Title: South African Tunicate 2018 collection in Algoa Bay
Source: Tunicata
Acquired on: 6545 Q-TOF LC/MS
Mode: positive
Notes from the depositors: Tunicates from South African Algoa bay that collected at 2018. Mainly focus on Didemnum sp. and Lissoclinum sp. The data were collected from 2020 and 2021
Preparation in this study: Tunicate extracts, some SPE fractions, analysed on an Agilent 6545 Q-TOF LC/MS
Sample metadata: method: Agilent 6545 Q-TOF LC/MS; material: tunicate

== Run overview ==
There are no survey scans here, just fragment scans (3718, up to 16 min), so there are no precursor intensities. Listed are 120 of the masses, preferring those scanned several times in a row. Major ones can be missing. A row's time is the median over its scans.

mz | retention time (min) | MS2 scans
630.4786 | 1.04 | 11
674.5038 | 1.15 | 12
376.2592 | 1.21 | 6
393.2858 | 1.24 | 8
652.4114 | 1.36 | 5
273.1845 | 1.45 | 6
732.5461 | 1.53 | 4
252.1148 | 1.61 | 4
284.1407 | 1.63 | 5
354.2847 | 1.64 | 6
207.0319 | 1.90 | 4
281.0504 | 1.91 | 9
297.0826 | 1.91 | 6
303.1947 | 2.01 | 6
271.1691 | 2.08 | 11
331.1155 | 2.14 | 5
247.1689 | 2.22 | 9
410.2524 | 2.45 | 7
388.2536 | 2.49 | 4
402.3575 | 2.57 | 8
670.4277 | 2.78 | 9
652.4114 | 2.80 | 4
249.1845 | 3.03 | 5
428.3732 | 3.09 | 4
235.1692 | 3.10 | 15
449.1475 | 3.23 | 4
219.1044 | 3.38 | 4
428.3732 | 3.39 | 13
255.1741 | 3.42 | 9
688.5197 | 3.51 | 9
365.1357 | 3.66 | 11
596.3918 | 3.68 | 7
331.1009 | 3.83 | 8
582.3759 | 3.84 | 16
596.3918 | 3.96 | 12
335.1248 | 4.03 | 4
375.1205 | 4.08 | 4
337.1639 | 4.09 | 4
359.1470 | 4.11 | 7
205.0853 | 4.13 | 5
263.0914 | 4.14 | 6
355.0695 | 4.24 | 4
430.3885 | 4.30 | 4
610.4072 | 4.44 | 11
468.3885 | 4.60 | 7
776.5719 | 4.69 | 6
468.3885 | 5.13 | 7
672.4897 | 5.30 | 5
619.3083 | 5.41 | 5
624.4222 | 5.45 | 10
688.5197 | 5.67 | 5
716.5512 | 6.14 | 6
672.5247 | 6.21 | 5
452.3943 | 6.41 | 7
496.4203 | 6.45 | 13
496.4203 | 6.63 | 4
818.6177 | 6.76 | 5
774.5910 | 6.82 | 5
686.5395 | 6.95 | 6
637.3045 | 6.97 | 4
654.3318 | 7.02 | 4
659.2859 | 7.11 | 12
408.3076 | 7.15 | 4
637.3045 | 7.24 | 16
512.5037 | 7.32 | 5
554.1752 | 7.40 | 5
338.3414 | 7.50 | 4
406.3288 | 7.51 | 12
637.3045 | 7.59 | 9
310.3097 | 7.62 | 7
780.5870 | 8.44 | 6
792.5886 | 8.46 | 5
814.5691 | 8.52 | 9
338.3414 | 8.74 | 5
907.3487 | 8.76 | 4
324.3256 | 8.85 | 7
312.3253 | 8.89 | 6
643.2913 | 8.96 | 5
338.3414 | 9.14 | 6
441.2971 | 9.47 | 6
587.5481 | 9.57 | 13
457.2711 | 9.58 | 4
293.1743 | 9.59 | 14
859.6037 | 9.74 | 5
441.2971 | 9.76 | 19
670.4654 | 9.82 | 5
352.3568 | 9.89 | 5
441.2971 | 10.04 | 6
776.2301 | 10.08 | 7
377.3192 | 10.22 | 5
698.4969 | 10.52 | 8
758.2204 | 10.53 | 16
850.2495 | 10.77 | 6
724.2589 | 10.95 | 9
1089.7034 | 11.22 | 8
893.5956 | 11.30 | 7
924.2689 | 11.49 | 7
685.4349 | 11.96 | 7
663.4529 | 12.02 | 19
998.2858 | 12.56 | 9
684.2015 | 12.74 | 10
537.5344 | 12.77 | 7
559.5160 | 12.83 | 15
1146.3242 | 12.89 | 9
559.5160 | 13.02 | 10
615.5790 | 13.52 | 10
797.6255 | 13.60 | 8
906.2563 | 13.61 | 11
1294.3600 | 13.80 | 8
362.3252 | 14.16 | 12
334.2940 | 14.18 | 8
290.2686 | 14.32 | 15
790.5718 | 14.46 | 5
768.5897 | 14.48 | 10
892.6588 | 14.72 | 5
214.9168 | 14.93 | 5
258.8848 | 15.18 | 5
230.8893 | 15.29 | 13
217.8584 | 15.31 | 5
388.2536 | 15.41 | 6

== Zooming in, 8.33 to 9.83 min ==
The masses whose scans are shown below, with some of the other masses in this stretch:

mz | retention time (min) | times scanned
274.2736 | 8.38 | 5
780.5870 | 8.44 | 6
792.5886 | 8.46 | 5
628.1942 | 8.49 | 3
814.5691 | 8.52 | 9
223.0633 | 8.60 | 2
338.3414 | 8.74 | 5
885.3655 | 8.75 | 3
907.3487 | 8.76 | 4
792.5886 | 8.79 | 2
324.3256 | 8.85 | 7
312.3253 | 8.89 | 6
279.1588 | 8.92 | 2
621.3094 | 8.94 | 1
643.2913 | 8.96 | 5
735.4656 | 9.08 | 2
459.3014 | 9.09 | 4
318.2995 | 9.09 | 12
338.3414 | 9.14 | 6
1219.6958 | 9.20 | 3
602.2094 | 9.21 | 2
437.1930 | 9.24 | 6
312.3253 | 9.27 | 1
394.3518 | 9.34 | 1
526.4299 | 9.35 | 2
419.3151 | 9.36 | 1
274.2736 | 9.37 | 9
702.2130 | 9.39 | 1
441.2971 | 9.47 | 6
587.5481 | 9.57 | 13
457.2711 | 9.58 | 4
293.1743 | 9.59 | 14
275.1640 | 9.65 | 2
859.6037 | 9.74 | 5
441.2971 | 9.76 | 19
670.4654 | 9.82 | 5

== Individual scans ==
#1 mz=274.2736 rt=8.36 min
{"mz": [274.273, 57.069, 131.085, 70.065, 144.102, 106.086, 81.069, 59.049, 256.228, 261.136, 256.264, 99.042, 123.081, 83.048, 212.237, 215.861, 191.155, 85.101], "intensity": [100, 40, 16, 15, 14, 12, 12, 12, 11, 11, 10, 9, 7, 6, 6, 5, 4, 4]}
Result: Composition C16H36NO2+; not identified further.
Peak assignments:
- 57.069 C4H9+
- 59.049 C3H7O+
- 70.065 C4H8N+
- 81.069 C6H9+
- 83.048 C5H7O+
- 85.101 C6H13+ loss of C10H23NO2
- 106.086 C4H12NO2+ loss of C12H24
- 212.237 C14H30N+ loss of C2H6O2
- 256.264 C16H34NO+ loss of H2O
- 274.273 C16H36NO2+ (precursor)

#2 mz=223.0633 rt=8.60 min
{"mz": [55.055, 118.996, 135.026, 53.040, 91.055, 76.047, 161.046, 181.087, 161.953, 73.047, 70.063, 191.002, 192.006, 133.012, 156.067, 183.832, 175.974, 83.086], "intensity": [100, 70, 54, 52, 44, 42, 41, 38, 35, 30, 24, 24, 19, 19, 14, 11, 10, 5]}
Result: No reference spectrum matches. No formula scored well. Small ions: 91.055 C7H7+, 83.086 C6H11+, 55.055 C4H7+.

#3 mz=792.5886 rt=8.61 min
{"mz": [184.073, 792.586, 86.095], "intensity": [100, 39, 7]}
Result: ether phosphatidylcholine; PC O-38:6; C46H82NO7P; [M+H]+.
Peak assignments:
- 184.073 C5H15NO4P+
- 792.586 C46H83NO7P+ (precursor)

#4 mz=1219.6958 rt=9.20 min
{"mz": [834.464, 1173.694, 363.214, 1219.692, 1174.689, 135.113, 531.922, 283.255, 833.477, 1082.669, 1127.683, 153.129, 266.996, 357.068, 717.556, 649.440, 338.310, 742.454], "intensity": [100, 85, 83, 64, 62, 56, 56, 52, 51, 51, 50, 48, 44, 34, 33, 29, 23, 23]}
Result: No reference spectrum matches. No formula scored well. Losses from the precursor: CH2O2 to 1173.694. Small ions: 135.113 C5H15N2O2+.

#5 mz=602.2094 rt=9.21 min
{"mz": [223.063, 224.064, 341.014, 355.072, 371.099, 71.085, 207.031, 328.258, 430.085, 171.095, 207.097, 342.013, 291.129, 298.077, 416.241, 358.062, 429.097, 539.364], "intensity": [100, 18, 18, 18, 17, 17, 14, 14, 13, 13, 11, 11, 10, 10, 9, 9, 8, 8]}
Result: Ion formula probably C26H36NO15+.
Peak assignments:
- 71.085 C5H11+
- 223.063 C14H9NO2+•
- 298.077 C9H16NO10+
- 341.014 C13H9O11+
- 358.062 C10H16NO13+
- 371.099 C16H19O10+
- 430.085 C13H20NO15+ loss of C13H16

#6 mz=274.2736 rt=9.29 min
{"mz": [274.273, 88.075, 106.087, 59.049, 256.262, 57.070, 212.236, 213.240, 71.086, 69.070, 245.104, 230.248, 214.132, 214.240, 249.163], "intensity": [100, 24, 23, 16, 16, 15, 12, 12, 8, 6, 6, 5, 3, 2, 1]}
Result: Tentatively Lauryldiethanolamine, CCCCCCCCCCCCN(CCO)CCO or a related isomer (C16H35NO2, [M+H]+). Likely class: Organonitrogen compounds.
Candidates, with the chance of each:
- Lauryldiethanolamine, CCCCCCCCCCCCN(CCO)CCO as [M+H]+ 0.44
- Palmitic acid, CCCCCCCCCCCCCCCC(=O)O as [M+NH4]+ 0.13
- something else 0.43
Peak assignments:
- 57.070 C4H9+
- 59.049 C3H7O+
- 69.070 C5H9+
- 71.086 C5H11+
- 88.075 C4H10NO+ loss of C12H26O
- 106.087 C4H12NO2+ loss of C12H24
- 230.248 C14H32NO+ loss of C2H4O
- 256.262 C16H34NO+ loss of H2O
- 274.273 C16H36NO2+ (precursor)

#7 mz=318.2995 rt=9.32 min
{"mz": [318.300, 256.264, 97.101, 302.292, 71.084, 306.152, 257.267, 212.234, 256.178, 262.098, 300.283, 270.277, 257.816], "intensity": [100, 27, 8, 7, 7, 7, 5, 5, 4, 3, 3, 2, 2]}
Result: Composition C18H40NO3+; not identified further.

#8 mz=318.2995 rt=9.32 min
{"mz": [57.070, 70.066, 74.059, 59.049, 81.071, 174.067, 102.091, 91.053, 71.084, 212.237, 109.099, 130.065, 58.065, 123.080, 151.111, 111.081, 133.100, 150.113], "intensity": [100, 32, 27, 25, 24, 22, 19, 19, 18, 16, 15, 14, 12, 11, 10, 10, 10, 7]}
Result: Ion formula probably C18H40NO3+.
Peak assignments:
- 57.070 C4H9+
- 59.049 C3H7O+
- 91.053 C7H7+
- 111.081 C7H11O+
- 123.080 C8H11O+
- 133.100 C10H13+
- 150.113 C6H16NO3+ loss of C12H24
- 151.111 C10H15O+
- 212.237 C14H30N+ loss of C4H10O3

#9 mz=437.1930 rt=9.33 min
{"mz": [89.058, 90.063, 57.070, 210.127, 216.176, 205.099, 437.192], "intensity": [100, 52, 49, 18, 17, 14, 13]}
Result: Ion formula probably C24H30NaO6+. A better scan would help confirm this.

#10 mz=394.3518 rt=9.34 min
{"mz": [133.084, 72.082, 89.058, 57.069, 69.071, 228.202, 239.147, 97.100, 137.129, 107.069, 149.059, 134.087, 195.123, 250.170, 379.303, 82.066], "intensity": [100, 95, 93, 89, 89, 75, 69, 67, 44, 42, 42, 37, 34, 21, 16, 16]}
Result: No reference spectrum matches. No formula scored well. Small ions: 97.100 C7H13+, 69.071 C5H9+.

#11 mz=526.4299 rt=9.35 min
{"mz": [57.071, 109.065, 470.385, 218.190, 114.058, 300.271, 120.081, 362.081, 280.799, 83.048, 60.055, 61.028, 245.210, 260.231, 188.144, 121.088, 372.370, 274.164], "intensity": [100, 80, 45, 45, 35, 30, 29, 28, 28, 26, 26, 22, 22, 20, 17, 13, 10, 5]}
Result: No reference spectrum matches. No formula scored well. Small ions: 120.081 C8H10N+, 109.065 C7H9O+, 61.028 C2H5O2+.

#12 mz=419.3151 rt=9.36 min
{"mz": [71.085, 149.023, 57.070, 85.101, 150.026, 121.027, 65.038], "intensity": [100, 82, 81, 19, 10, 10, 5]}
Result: [M+H]+, C26H42O4, CC(C)CCCCCCOC(=O)c1ccccc1C(=O)OCCCCCCC(C)C, Diisononyl phthalate [level 2] Isomers are not excluded.
Peak assignments:
- 57.070 C4H9+
- 71.085 C5H11+
- 85.101 C6H13+
- 121.027 C7H5O2+
- 149.023 C8H5O3+

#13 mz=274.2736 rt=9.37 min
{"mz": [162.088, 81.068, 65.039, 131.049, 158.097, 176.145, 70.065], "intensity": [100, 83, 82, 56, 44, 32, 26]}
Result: Composition C16H36NO2+; not identified further. A better scan would help confirm this. Some main peaks are unassigned, so the spectrum may be mixed.

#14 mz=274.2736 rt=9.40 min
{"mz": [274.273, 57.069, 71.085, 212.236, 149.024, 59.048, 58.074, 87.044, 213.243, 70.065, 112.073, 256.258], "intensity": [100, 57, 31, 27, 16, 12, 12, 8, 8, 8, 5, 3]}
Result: C16H36NO2+; most likely C16H35NO2 as [M+H]+. No structure assigned.
Candidates for C16H35NO2 [M+H]+, with the chance of each:
- Lauryldiethanolamine, CCCCCCCCCCCCN(CCO)CCO 0.39
- something else 0.61
Peak assignments:
- 57.069 C4H9+
- 70.065 C4H8N+
- 71.085 C5H11+
- 87.044 C4H7O2+
- 274.273 C16H36NO2+ (precursor)

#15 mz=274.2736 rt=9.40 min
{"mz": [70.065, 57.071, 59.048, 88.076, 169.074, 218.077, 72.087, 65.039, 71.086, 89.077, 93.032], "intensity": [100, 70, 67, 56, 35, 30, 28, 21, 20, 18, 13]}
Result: C16H36NO2+; most likely C16H35NO2 as [M+H]+. No structure assigned. Likely class: Fatty Acyls. A better scan would help confirm this.
Candidates, with the chance of each:
- Lauryldiethanolamine, CCCCCCCCCCCCN(CCO)CCO as [M+H]+ 0.39
- Palmitic acid, CCCCCCCCCCCCCCCC(=O)O as [M+NH4]+ 0.11
- Ethyl myristate, CCCCCCCCCCCCCC(=O)OCC as [M+NH4]+ 0.03
- something else 0.47
Peak assignments:
- 57.071 C4H9+
- 65.039 C5H5+
- 70.065 C4H8N+
- 88.076 C4H10NO+ loss of C12H26O

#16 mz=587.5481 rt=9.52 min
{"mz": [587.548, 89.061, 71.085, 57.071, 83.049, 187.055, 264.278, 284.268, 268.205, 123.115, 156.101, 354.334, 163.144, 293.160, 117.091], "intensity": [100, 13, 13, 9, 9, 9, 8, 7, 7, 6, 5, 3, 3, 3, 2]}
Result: Composition C36H72N2NaO2+; not identified further. Another ion of the same compound would help confirm this.

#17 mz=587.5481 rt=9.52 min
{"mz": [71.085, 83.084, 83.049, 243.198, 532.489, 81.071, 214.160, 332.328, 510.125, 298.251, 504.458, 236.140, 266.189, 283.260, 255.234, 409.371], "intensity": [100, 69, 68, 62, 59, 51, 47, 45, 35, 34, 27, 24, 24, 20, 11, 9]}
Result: Ion formula probably C36H72N2NaO2+. Another ion of the same compound would help confirm this.

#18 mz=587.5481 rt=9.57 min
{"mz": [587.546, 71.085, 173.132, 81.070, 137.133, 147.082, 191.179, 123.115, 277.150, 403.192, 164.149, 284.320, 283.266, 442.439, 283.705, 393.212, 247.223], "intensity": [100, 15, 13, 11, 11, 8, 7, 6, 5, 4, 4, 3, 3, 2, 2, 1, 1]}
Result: Ion formula probably C36H72N2NaO2+. Another ion of the same compound would help confirm this.
Peak assignments:
- 71.085 C5H11+
- 81.070 C6H9+
- 137.133 C10H17+
- 173.132 C13H17+
- 191.179 C14H23+
- 442.439 C29H57NNa+ loss of C7H15NO2
- 587.546 C36H72N2NaO2+ (precursor)

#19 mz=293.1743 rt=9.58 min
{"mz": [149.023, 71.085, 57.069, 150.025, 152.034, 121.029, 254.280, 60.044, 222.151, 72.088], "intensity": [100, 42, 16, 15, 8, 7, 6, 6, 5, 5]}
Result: C17H25O4+; most likely C17H24O4 as [M+H]+. No structure assigned. Likely class: Benzene and substituted derivatives. A better scan would help confirm this.
Candidates for C17H24O4 [M+H]+, with the chance of each:
- monoisononyl phthalate, CC(C)CCCCCCOC(=O)c1ccccc1C(=O)O 0.12
- 1-O-butyl 2-O-pentyl benzene-1,2-dicarboxylate, CCCCCOC(=O)c1ccccc1C(=O)OCCCC 0.07
- 2-nonoxycarbonylbenzoic acid, CCCCCCCCCOC(=O)c1ccccc1C(=O)O 0.04
- something else 0.77
Peak assignments:
- 71.085 C5H11+
- 121.029 C7H5O2+ loss of C10H20O2
- 149.023 C8H5O3+ loss of C9H20O

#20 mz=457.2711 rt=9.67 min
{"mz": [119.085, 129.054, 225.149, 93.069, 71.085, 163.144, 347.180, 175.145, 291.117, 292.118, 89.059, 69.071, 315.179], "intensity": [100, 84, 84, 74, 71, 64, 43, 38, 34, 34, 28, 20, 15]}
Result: Likely Aculeatins B, CCCCCCCCCCCCCC1CC(O)CC2(CCC3(C=CC(=O)C=C3)O2)O1 or a close isomer (C26H42O4, [M+K]+).
Peak assignments:
- 69.071 C5H9+
- 71.085 C5H11+
- 119.085 C9H11+
- 129.054 C6H9O3+
- 225.149 C13H21O3+

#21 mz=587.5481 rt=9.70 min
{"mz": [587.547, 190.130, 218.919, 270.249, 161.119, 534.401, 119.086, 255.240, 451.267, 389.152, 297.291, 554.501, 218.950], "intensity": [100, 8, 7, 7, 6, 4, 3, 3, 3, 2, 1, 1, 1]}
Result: Composition C36H72N2NaO2+; not identified further. Another ion of the same compound would help confirm this.

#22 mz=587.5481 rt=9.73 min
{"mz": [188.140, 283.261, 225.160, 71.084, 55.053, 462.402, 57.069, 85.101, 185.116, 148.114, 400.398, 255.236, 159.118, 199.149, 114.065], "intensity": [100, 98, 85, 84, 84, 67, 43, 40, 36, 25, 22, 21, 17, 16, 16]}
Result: Ion formula probably C36H72N2NaO2+. Another ion of the same compound would help confirm this.

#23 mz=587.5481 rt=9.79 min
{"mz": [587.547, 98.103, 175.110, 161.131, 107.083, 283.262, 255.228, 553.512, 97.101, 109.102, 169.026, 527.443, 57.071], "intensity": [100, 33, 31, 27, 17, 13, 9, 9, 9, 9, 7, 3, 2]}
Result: C36H72N2NaO2+; most likely C36H72N2O2 as [M+Na]+. No structure assigned. Another ion of the same compound would help confirm this.
Peak assignments:
- 97.101 C7H13+
- 109.102 C8H13+
- 161.131 C12H17+
- 175.110 C10H16NaO+
- 283.262 C18H35O2+
- 587.547 C36H72N2NaO2+ (precursor)

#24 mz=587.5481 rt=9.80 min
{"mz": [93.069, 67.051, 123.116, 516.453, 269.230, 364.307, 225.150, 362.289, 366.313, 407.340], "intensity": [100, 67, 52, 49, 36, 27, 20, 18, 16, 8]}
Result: C36H72N2NaO2+; most likely C36H72N2O2 as [M+Na]+. No structure assigned. Another ion of the same compound would help confirm this.
Peak assignments:
- 93.069 C7H9+

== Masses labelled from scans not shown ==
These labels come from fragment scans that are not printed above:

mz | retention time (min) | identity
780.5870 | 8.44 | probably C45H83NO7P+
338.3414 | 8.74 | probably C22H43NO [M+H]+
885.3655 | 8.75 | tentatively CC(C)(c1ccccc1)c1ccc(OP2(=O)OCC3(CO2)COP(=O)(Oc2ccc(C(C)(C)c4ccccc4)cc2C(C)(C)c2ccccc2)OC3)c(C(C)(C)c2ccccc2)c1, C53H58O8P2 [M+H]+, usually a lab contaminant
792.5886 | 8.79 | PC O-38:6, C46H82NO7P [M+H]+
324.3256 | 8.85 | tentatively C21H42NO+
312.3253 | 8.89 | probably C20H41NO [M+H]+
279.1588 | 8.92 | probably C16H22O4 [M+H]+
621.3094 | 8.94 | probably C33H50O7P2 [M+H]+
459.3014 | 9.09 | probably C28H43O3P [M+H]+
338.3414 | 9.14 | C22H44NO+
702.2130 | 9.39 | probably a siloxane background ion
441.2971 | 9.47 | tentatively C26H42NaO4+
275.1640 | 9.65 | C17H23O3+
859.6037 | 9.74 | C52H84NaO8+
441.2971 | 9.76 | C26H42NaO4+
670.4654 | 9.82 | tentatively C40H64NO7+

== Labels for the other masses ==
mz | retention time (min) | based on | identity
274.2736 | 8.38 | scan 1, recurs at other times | C16H36NO2+ (perhaps background, or a peak's tail)
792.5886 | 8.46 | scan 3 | PC O-38:6, C46H82NO7P [M+H]+
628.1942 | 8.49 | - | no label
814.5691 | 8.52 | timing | probably [M+Na]+ of the molecule that gives 792.5886 (PC O-38:6)
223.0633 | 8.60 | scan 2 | no label
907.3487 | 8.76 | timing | probably [M+Na]+ of the molecule that gives 885.3655 (C53H58O8P2), usually a lab contaminant
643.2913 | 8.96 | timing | probably [M+Na]+ of the molecule that gives 621.3094 (C33H50O7P2)
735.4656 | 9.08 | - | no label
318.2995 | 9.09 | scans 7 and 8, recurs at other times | probably C18H40NO3+ (perhaps background, or a peak's tail)
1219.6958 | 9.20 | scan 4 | no label
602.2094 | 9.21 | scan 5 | tentatively C26H36NO15+
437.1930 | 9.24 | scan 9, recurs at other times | tentatively C24H30NaO6+ (perhaps background, or a peak's tail)
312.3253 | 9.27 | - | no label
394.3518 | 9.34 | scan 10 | no label
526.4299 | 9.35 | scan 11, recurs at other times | no label (perhaps background, or a peak's tail)
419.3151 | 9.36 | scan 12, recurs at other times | putatively Diisononyl phthalate or an isomer, C26H42O4 [M+H]+, usually a lab contaminant (perhaps background, or a peak's tail)
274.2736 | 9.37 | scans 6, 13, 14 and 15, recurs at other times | tentatively Lauryldiethanolamine or an isomer, C16H35NO2 [M+H]+, usually a lab contaminant (perhaps background, or a peak's tail)
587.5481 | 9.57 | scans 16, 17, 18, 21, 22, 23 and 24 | probably C36H72N2O2 [M+Na]+
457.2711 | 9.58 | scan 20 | likely Aculeatins B or an isomer, C26H42O4 [M+K]+
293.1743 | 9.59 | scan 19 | probably C17H24O4 [M+H]+

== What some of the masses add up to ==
- At 8.46 min, 2 masses probably come from one molecule, PC O-38:6 (C46H82NO7P): 792.5886 [M+H]+ and 814.5691 [M+Na]+.
- At 8.75 min, 2 masses probably come from one molecule, tentatively CC(C)(c1ccccc1)c1ccc(OP2(=O)OCC3(CO2)COP(=O)(Oc2ccc(C(C)(C)c4ccccc4)cc2C(C)(C)c2ccccc2)OC3)c(C(C)(C)c2ccccc2)c1 (C53H58O8P2), usually a lab contaminant: 885.3655 [M+H]+ and 907.3487 [M+Na]+.
- At 8.94 min, 2 masses probably come from one molecule, C33H50O7P2: 621.3094 [M+H]+ and 643.2913 [M+Na]+.